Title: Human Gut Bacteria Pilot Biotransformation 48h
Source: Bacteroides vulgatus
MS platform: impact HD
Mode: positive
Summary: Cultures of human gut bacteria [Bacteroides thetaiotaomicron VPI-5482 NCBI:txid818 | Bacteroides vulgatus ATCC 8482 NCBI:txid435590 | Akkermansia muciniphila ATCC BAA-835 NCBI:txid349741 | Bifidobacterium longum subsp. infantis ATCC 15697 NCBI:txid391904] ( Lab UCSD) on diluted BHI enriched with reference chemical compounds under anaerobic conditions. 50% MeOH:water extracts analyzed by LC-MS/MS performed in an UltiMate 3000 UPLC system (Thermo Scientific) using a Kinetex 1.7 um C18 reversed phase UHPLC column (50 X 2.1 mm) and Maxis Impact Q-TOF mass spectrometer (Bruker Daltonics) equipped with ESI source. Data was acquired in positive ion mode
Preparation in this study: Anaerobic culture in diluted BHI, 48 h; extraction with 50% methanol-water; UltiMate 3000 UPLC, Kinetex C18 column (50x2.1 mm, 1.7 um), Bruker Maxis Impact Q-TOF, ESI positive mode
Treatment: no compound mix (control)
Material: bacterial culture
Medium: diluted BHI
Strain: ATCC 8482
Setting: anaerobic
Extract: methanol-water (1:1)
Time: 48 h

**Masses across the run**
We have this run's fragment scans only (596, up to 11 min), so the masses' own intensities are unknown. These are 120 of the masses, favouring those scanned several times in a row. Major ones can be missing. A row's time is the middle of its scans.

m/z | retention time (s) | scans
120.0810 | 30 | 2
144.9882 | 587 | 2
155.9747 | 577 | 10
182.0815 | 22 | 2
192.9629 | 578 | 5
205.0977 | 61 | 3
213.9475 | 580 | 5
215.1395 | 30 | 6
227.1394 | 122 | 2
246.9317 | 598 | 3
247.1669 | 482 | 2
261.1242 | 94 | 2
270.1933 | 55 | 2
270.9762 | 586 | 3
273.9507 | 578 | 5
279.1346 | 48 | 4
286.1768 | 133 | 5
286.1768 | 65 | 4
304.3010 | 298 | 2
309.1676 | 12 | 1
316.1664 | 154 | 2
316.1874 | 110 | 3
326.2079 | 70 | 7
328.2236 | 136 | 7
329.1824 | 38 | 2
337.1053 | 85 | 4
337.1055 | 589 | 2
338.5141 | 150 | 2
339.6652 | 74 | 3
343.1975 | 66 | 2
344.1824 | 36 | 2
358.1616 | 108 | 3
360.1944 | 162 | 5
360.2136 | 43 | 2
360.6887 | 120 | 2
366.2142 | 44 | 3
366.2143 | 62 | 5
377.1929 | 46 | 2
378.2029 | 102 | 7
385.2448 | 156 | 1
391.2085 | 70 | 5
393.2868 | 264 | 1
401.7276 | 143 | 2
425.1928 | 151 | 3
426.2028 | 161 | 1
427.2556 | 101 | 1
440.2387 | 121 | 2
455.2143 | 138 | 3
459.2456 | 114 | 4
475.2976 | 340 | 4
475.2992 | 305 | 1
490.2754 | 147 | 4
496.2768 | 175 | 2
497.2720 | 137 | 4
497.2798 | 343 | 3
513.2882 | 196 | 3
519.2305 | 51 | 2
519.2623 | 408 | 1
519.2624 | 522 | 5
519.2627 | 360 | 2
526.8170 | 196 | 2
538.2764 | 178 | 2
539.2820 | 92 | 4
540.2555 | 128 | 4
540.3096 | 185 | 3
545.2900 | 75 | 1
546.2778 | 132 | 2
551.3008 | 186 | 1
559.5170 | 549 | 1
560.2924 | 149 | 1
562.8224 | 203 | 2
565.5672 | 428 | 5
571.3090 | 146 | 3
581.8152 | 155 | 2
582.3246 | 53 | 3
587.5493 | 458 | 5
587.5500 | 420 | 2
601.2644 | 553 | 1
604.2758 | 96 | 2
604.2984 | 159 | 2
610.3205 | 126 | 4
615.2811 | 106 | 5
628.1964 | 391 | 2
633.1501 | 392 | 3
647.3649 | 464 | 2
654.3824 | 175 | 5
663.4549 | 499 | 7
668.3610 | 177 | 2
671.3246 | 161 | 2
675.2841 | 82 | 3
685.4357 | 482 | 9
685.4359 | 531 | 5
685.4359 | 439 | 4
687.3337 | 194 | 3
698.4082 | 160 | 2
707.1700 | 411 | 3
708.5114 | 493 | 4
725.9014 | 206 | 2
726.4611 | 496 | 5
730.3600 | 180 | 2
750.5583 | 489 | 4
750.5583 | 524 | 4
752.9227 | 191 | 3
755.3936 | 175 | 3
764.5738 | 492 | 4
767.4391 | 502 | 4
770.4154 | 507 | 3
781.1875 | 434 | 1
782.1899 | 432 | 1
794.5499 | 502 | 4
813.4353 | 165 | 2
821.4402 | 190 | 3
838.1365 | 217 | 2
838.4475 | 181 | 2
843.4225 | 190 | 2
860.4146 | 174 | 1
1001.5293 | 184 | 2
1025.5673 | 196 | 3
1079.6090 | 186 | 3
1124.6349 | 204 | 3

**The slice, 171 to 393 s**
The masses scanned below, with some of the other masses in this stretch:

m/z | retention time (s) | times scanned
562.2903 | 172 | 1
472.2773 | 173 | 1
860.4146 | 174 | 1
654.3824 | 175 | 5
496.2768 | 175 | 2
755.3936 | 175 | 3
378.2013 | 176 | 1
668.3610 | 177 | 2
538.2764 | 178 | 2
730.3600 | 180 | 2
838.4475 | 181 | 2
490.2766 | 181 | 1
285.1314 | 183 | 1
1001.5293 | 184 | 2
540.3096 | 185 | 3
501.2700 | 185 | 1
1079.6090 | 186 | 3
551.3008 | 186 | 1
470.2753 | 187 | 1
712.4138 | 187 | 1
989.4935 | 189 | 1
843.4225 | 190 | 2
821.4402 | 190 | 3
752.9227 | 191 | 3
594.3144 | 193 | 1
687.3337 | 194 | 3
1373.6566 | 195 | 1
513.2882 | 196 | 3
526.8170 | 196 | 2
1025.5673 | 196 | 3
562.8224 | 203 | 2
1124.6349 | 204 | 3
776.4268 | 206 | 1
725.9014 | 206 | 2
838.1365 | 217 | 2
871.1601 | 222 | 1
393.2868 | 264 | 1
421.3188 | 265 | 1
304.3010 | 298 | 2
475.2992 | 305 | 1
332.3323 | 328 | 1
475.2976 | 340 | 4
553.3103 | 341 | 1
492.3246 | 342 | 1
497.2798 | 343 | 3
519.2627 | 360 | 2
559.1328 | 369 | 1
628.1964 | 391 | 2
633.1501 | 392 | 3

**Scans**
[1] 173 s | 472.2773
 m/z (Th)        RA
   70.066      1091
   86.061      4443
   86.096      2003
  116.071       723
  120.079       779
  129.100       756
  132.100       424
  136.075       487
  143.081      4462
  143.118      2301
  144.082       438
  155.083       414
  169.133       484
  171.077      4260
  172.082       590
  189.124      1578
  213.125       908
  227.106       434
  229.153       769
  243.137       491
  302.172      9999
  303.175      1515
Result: Ion C21H38N5O7+, likely [M+H]+ of C21H37N5O7; structure open.
Peaks:
- m/z 70.066 C4H8N+
- m/z 86.061 C4H8NO+
- m/z 86.096 C5H12N+
- m/z 116.071 C5H10NO2+
- m/z 143.081 C6H11N2O2+
- m/z 143.118 C7H15N2O+
- m/z 144.082 C10H10N+
- m/z 155.083 C7H11N2O2+
- m/z 169.133 C9H17N2O+
- m/z 171.077 C7H11N2O3+
- m/z 189.124 C8H17N2O3+
- m/z 227.106 C15H15O2+
- m/z 302.172 C13H24N3O5+

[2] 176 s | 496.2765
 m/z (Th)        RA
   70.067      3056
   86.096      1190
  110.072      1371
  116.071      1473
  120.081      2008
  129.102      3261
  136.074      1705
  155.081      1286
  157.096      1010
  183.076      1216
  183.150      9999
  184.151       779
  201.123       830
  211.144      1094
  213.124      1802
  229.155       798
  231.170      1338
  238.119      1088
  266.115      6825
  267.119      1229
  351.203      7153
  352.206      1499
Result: Ion C23H38N5O7+, likely [M+H]+ of C23H37N5O7; structure open.
Possible structures for C23H37N5O7 [M+H]+ (probability):
- CCC(C)C(NC(=O)C1CCCN1C(=O)CNC(=O)C1CCC(=O)N1)C(=O)NC(C(=O)O)C(C)C (in silico): 0.09
- CC(C)CC(NC(=O)C1CCCN1C(=O)CNC(=O)C1CCC(=O)N1)C(=O)NC(C(=O)O)C(C)C (in silico): 0.03
- not listed: 0.88
Peaks:
- m/z 86.096 C5H12N+
- m/z 110.072 C5H8N3+
- m/z 116.071 C5H10NO2+
- m/z 120.081 C8H10N+
- m/z 129.102 C6H13N2O+
- m/z 155.081 C7H11N2O2+
- m/z 183.076 C8H11N2O3+
- m/z 183.150 C10H19N2O+
- m/z 201.123 C9H17N2O3+
- m/z 211.144 C11H19N2O2+
- m/z 213.124 C10H17N2O3+
- m/z 229.155 C11H21N2O3+
- m/z 238.119 C11H16N3O3+
- m/z 266.115 C12H16N3O4+
- m/z 351.203 C17H27N4O4+

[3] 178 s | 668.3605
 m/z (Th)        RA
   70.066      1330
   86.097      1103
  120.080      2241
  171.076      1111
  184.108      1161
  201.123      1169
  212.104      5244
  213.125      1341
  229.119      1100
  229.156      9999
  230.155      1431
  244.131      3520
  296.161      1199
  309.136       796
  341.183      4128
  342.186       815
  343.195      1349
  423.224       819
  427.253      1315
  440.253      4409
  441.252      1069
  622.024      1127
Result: Ion C30H50N7O10+, likely [M+H]+ of C30H49N7O10; structure open.
Peaks:
- m/z 70.066 C4H8N+
- m/z 86.097 C5H12N+
- m/z 120.080 C8H10N+
- m/z 171.076 C5H9N5O2+•
- m/z 184.108 C8H14N3O2+
- m/z 212.104 C9H14N3O3+
- m/z 230.155 C15H20NO+
- m/z 244.131 C11H14N7+
- m/z 296.161 C14H22N3O4+
- m/z 341.183 C15H25N4O5+

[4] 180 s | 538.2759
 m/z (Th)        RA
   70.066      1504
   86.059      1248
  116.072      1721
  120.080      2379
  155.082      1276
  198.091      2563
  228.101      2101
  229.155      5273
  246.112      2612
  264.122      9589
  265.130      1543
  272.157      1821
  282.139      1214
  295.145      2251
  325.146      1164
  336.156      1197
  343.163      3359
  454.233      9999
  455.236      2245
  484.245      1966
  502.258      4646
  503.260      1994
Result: Ion formula probably C26H40N3O9+.
Possible structures for C26H39N3O9 [M+H]+ (probability):
- CC(C)CC(NC(=O)C1CCCN1C(=O)C(Cc1ccccc1)NCC(=O)C(O)C(O)C(O)CO)C(=O)O (in silico): 0.06
- CCC(C)C(NC(=O)C1CCCN1C(=O)C(Cc1ccccc1)NCC(=O)C(O)C(O)C(O)CO)C(=O)O (in silico): 0.06
- not listed: 0.88
Peaks:
- m/z 70.066 C4H8N+
- m/z 116.072 C5H10NO2+
- m/z 120.080 C8H10N+
- m/z 155.082 C7H11N2O2+
- m/z 198.091 C13H12NO+
- m/z 229.155 C11H21N2O3+
- m/z 246.112 C14H16NO3+
- m/z 272.157 C21H20+•
- m/z 295.145 C18H19N2O2+
- m/z 336.156 C16H22N3O5+
- m/z 343.163 C16H25NO7+•
- m/z 454.233 C22H34N2O8+•
- m/z 484.245 C26H34N3O6+ (3 H2O lost)

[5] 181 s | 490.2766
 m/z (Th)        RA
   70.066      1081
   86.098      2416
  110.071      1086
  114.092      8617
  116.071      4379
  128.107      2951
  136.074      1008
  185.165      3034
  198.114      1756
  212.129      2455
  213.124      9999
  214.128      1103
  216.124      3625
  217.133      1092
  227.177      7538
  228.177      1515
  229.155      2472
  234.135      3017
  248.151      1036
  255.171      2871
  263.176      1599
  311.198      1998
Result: By mass alone: 128.107 C7H14NO+, 116.071 C5H10NO2+, 114.092 C6H12NO+. Formula: undetermined. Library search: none.

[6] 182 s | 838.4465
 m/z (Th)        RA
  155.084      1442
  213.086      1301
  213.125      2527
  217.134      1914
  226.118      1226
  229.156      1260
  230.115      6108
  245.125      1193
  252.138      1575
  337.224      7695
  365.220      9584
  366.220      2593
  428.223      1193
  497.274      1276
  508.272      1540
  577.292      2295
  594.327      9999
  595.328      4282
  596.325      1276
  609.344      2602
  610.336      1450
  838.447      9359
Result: Ion C41H60N9O10+, likely [M+H]+ of C41H59N9O10; structure open.
Possible structures for C41H59N9O10 [M+H]+ (probability):
- CCC(C)C(NC(=O)C1CCCN1C(=O)CNC(=O)C1CCCN1C(=O)C(Cc1ccccc1)NC(=O)C1CCCN1)C(=O)N1CCCC1C(=O)NC(CC(N)=O)C(=O)O: 0.52
- CC(C)CC(NC(=O)C1CCCN1C(=O)CNC(=O)C1CCCN1C(=O)C(Cc1ccccc1)NC(=O)C1CCCN1)C(=O)N1CCCC1C(=O)NC(CC(N)=O)C(=O)O (in silico): 0.05
- not listed: 0.43
Peaks:
- m/z 213.086 C7H11N5O3+•
- m/z 217.134 C13H17N2O+
- m/z 226.118 C10H16N3O3+
- m/z 252.138 C15H16N4+•
- m/z 337.224 C17H29N4O3+
- m/z 577.292 C33H41N2O7+
- m/z 838.447 C41H60N9O10+ (precursor)

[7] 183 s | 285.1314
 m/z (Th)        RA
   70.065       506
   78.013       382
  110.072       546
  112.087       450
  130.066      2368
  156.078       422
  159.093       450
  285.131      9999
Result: By mass alone: 130.066 C9H8N+, 112.087 C5H10N3+, 70.065 C4H8N+. Commonly read as 130.066 (indole methylene), 70.065 (proline immonium), though other structures fit. Ranked ion formulas (unconfirmed): C10H17N6O4+, score 0.30. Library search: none.

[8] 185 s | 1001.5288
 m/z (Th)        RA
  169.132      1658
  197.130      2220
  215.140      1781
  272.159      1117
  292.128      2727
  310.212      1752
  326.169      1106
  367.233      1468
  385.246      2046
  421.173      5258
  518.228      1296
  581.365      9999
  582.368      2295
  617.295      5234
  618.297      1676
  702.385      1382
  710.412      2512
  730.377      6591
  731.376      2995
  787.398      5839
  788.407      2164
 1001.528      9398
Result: Ion C47H73N10O14+, likely [M+H]+ of C47H72N10O14; structure open.
Possible structures for C47H72N10O14 [M+H]+ (probability):
- CC(C)CC(NC(=O)C(NC(=O)C1CCCN1C(=O)C(CCC(=O)O)NC(=O)C(CCC(N)=O)NC(=O)C(N)Cc1ccc(O)cc1)C(C)C)C(=O)NCC(=O)N1CCCC1C(=O)NC(C(=O)O)C(C)C: 0.43
- not listed: 0.57
Peaks:
- m/z 197.130 C10H17N2O2+
- m/z 215.140 C10H19N2O3+
- m/z 292.128 C12H16N6O3+•
- m/z 310.212 C16H28N3O3+
- m/z 326.169 C11H20N9O3+
- m/z 518.228 C25H28N9O4+
- m/z 1001.528 C47H73N10O14+ (precursor)

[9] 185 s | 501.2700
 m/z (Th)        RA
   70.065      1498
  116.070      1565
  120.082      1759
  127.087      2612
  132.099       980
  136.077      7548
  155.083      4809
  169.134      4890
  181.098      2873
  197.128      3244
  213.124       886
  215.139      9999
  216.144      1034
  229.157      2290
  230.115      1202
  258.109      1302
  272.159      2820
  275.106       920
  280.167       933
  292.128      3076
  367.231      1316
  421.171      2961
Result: Ion formula probably C21H37N6O8+. A better scan would help confirm this.
Peaks:
- m/z 70.065 C4H8N+
- m/z 116.070 C5H10NO2+
- m/z 127.087 C6H11N2O+
- m/z 136.077 C8H10NO+
- m/z 155.083 C7H11N2O2+
- m/z 169.134 C9H17N2O+
- m/z 197.128 C8H15N5O+•
- m/z 213.124 C10H17N2O3+
- m/z 215.139 C10H19N2O3+
- m/z 258.109 C10H16N3O5+
- m/z 272.159 C10H20N6O3+•
- m/z 292.128 C12H16N6O3+•
- m/z 367.231 C13H31N6O6+

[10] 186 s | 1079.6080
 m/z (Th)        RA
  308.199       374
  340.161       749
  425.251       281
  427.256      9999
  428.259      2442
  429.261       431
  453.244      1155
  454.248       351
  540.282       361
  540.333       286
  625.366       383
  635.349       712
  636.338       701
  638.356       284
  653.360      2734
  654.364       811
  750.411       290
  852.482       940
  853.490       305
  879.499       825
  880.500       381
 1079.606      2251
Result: Ion C49H83N12O15+, likely [M+H]+ of C49H82N12O15; structure open. Class: Polypeptides. A better scan would help confirm this.
Possible structures for C49H82N12O15 [M+H]+ (probability):
- CCC(C)C(NC(=O)C(N)CC(N)=O)C(=O)N1CCCC1C(=O)N1CCCC1C(=O)NC(CC(C)C)C(=O)NC(C(=O)NC(CCC(N)=O)C(=O)NC(C(=O)N1CCCC1C(=O)NC(C(=O)O)C(C)C)C(C)O)C(C)O: 0.28
- not listed: 0.72

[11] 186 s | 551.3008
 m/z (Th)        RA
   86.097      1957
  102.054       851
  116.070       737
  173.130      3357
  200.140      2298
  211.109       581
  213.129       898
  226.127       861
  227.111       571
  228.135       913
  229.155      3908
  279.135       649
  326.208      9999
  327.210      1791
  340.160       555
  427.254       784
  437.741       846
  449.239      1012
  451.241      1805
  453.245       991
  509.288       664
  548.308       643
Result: By mass alone: 86.097 C5H12N+. Commonly read as 86.097 (leucine or isoleucine immonium), though other structures fit. Formula: undetermined. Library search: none.

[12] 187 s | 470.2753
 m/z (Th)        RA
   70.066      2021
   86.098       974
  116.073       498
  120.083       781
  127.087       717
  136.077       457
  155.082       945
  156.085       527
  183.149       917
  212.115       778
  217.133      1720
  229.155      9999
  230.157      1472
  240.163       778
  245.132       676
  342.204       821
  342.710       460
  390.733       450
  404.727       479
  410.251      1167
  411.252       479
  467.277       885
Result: By mass alone: 155.082 C7H11N2O2+, 127.087 C6H11N2O+. Formula: undetermined. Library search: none.

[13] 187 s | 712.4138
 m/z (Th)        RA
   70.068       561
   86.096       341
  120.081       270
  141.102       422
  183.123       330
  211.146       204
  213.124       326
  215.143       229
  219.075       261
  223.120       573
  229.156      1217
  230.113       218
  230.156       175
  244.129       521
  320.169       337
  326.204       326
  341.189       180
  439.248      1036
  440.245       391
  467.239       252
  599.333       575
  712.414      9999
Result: By mass alone: 120.081 C8H10N+, 86.096 C5H12N+. Commonly read as 120.081 (phenylalanine immonium), 86.096 (leucine or isoleucine immonium), though other structures fit. Formula: undetermined. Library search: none.

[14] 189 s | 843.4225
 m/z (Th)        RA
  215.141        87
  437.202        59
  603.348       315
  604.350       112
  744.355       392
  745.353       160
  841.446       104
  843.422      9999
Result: Ion C38H60N8NaO12+, likely [M+Na]+ of C38H60N8O12; structure open. This ion alone may not settle the call.
Peaks:
- m/z 215.141 C13H20NaO+
- m/z 744.355 C33H51N7NaO11+ (C5H9NO lost)
- m/z 843.422 C38H60N8NaO12+ (precursor)

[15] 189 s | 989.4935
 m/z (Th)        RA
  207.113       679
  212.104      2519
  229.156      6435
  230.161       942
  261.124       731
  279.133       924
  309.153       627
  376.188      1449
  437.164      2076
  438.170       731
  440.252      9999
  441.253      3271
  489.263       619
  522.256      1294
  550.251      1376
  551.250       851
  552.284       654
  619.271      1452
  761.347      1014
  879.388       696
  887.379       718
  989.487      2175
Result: Ion C45H69N10O15+, likely [M+H]+ of C45H68N10O15; structure open. A better scan would help confirm this.
Peaks:
- m/z 207.113 C11H15N2O2+
- m/z 212.104 C9H14N3O3+
- m/z 229.156 C11H21N2O3+
- m/z 261.124 C14H17N2O3+
- m/z 761.347 C34H49N8O12+
- m/z 887.379 C40H55N8O15+
- m/z 989.487 C45H69N10O15+ (precursor)

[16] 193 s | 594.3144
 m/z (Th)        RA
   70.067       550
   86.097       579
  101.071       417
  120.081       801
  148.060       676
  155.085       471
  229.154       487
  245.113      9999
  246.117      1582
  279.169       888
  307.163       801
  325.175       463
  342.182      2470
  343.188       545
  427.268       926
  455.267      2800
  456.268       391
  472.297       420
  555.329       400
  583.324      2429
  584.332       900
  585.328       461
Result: By mass alone: 120.081 C8H10N+, 86.097 C5H12N+. Formula: undetermined. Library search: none.

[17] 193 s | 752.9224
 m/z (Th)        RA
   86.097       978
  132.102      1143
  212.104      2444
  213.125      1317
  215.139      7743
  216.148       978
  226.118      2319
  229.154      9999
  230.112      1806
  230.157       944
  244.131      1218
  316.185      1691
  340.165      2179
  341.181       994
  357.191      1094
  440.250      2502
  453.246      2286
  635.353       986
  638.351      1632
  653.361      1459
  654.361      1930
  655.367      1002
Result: By mass alone: 132.102 C6H14NO2+, 86.097 C5H12N+. Formula: undetermined. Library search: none.

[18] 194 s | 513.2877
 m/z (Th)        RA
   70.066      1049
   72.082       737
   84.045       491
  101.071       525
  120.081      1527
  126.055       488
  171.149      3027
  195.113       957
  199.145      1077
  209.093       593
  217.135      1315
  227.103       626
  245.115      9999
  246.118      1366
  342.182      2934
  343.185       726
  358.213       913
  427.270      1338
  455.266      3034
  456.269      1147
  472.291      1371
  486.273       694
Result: By mass alone: 171.149 C9H19N2O+, 120.081 C8H10N+, 101.071 C4H9N2O+. Commonly read as 120.081 (phenylalanine immonium), though other structures fit. Formula: undetermined. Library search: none.

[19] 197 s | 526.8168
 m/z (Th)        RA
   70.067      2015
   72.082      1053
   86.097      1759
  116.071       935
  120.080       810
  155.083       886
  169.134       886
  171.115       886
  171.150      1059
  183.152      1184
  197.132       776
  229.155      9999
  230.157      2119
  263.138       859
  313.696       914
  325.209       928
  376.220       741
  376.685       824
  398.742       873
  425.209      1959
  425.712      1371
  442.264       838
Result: By mass alone: 171.150 C9H19N2O+, 169.134 C9H17N2O+, 116.071 C5H10NO2+, 86.097 C5H12N+. Commonly read as 86.097 (leucine or isoleucine immonium), though other structures fit. Formula: undetermined. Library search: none.

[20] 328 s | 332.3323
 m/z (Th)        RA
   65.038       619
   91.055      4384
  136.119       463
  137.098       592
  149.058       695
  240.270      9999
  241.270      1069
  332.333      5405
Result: The ion is C23H42N+. A better scan would help confirm this.

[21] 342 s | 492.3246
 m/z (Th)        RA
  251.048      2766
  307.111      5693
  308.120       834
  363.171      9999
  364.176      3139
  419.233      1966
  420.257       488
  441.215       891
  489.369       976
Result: Ion formula probably C28H47NO4P+. The call may need more than this one scan.

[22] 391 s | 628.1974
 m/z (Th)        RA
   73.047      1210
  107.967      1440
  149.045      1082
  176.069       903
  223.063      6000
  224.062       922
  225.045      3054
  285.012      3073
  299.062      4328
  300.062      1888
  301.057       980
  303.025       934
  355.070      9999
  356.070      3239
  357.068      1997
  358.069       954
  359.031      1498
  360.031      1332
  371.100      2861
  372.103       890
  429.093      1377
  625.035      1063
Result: Reads as siloxane background ion.

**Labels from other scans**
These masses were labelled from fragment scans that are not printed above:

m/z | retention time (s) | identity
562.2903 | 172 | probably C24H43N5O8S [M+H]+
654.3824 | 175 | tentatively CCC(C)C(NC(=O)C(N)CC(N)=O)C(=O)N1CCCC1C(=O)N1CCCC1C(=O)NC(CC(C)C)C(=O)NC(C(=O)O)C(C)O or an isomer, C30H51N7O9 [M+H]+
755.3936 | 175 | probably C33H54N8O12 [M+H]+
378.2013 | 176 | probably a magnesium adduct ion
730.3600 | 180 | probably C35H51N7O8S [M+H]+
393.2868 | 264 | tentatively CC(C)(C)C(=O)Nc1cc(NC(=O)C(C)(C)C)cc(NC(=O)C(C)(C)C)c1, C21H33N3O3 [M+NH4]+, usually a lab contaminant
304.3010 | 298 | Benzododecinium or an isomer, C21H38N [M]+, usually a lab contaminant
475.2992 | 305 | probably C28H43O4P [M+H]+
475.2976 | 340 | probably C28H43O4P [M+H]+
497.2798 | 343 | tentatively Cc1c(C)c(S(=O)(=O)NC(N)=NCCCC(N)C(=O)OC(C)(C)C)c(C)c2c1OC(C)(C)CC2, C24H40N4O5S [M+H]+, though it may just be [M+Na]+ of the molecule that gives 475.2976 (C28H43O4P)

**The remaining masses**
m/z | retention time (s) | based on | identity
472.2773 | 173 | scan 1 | probably C21H37N5O7 [M+H]+
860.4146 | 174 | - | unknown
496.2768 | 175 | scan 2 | probably C23H37N5O7 [M+H]+
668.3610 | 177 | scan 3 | probably C30H49N7O10 [M+H]+
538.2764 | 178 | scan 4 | tentatively C26H40N3O9+
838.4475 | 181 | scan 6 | probably C41H59N9O10 [M+H]+
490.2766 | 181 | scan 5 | unknown
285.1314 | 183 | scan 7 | unknown
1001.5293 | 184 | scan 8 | probably C47H72N10O14 [M+H]+
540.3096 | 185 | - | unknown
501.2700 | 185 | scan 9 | tentatively C21H37N6O8+
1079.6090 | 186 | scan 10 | probably C49H82N12O15 [M+H]+
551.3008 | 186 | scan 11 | unknown
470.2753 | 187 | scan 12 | unknown
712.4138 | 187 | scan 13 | unknown
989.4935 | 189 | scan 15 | probably C45H68N10O15 [M+H]+
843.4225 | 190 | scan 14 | probably C38H60N8O12 [M+Na]+
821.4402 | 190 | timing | probably [M+H]+ of the molecule that gives 843.4225 (C38H60N8O12)
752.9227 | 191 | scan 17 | unknown
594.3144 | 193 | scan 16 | unknown
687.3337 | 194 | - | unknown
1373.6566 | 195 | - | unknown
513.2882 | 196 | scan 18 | unknown
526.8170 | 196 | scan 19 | unknown
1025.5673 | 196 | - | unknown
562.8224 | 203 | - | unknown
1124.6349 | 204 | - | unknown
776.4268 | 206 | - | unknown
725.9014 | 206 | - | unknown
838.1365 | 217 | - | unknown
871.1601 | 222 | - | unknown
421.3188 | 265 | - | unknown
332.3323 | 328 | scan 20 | probably C23H42N+
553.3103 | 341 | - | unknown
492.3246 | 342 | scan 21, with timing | probably [M+NH4]+ of the molecule that gives 475.2976 (C28H43O4P)
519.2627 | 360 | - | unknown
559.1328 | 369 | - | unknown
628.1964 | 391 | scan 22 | probably a siloxane background ion
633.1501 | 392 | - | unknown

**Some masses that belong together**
- At 190 s, 2 masses probably come from one molecule, C38H60N8O12: 843.4225 [M+Na]+ and 821.4402 [M+H]+.
- At 340 s, 2 masses probably come from one molecule, C28H43O4P: 475.2976 [M+H]+ and 492.3246 [M+NH4]+.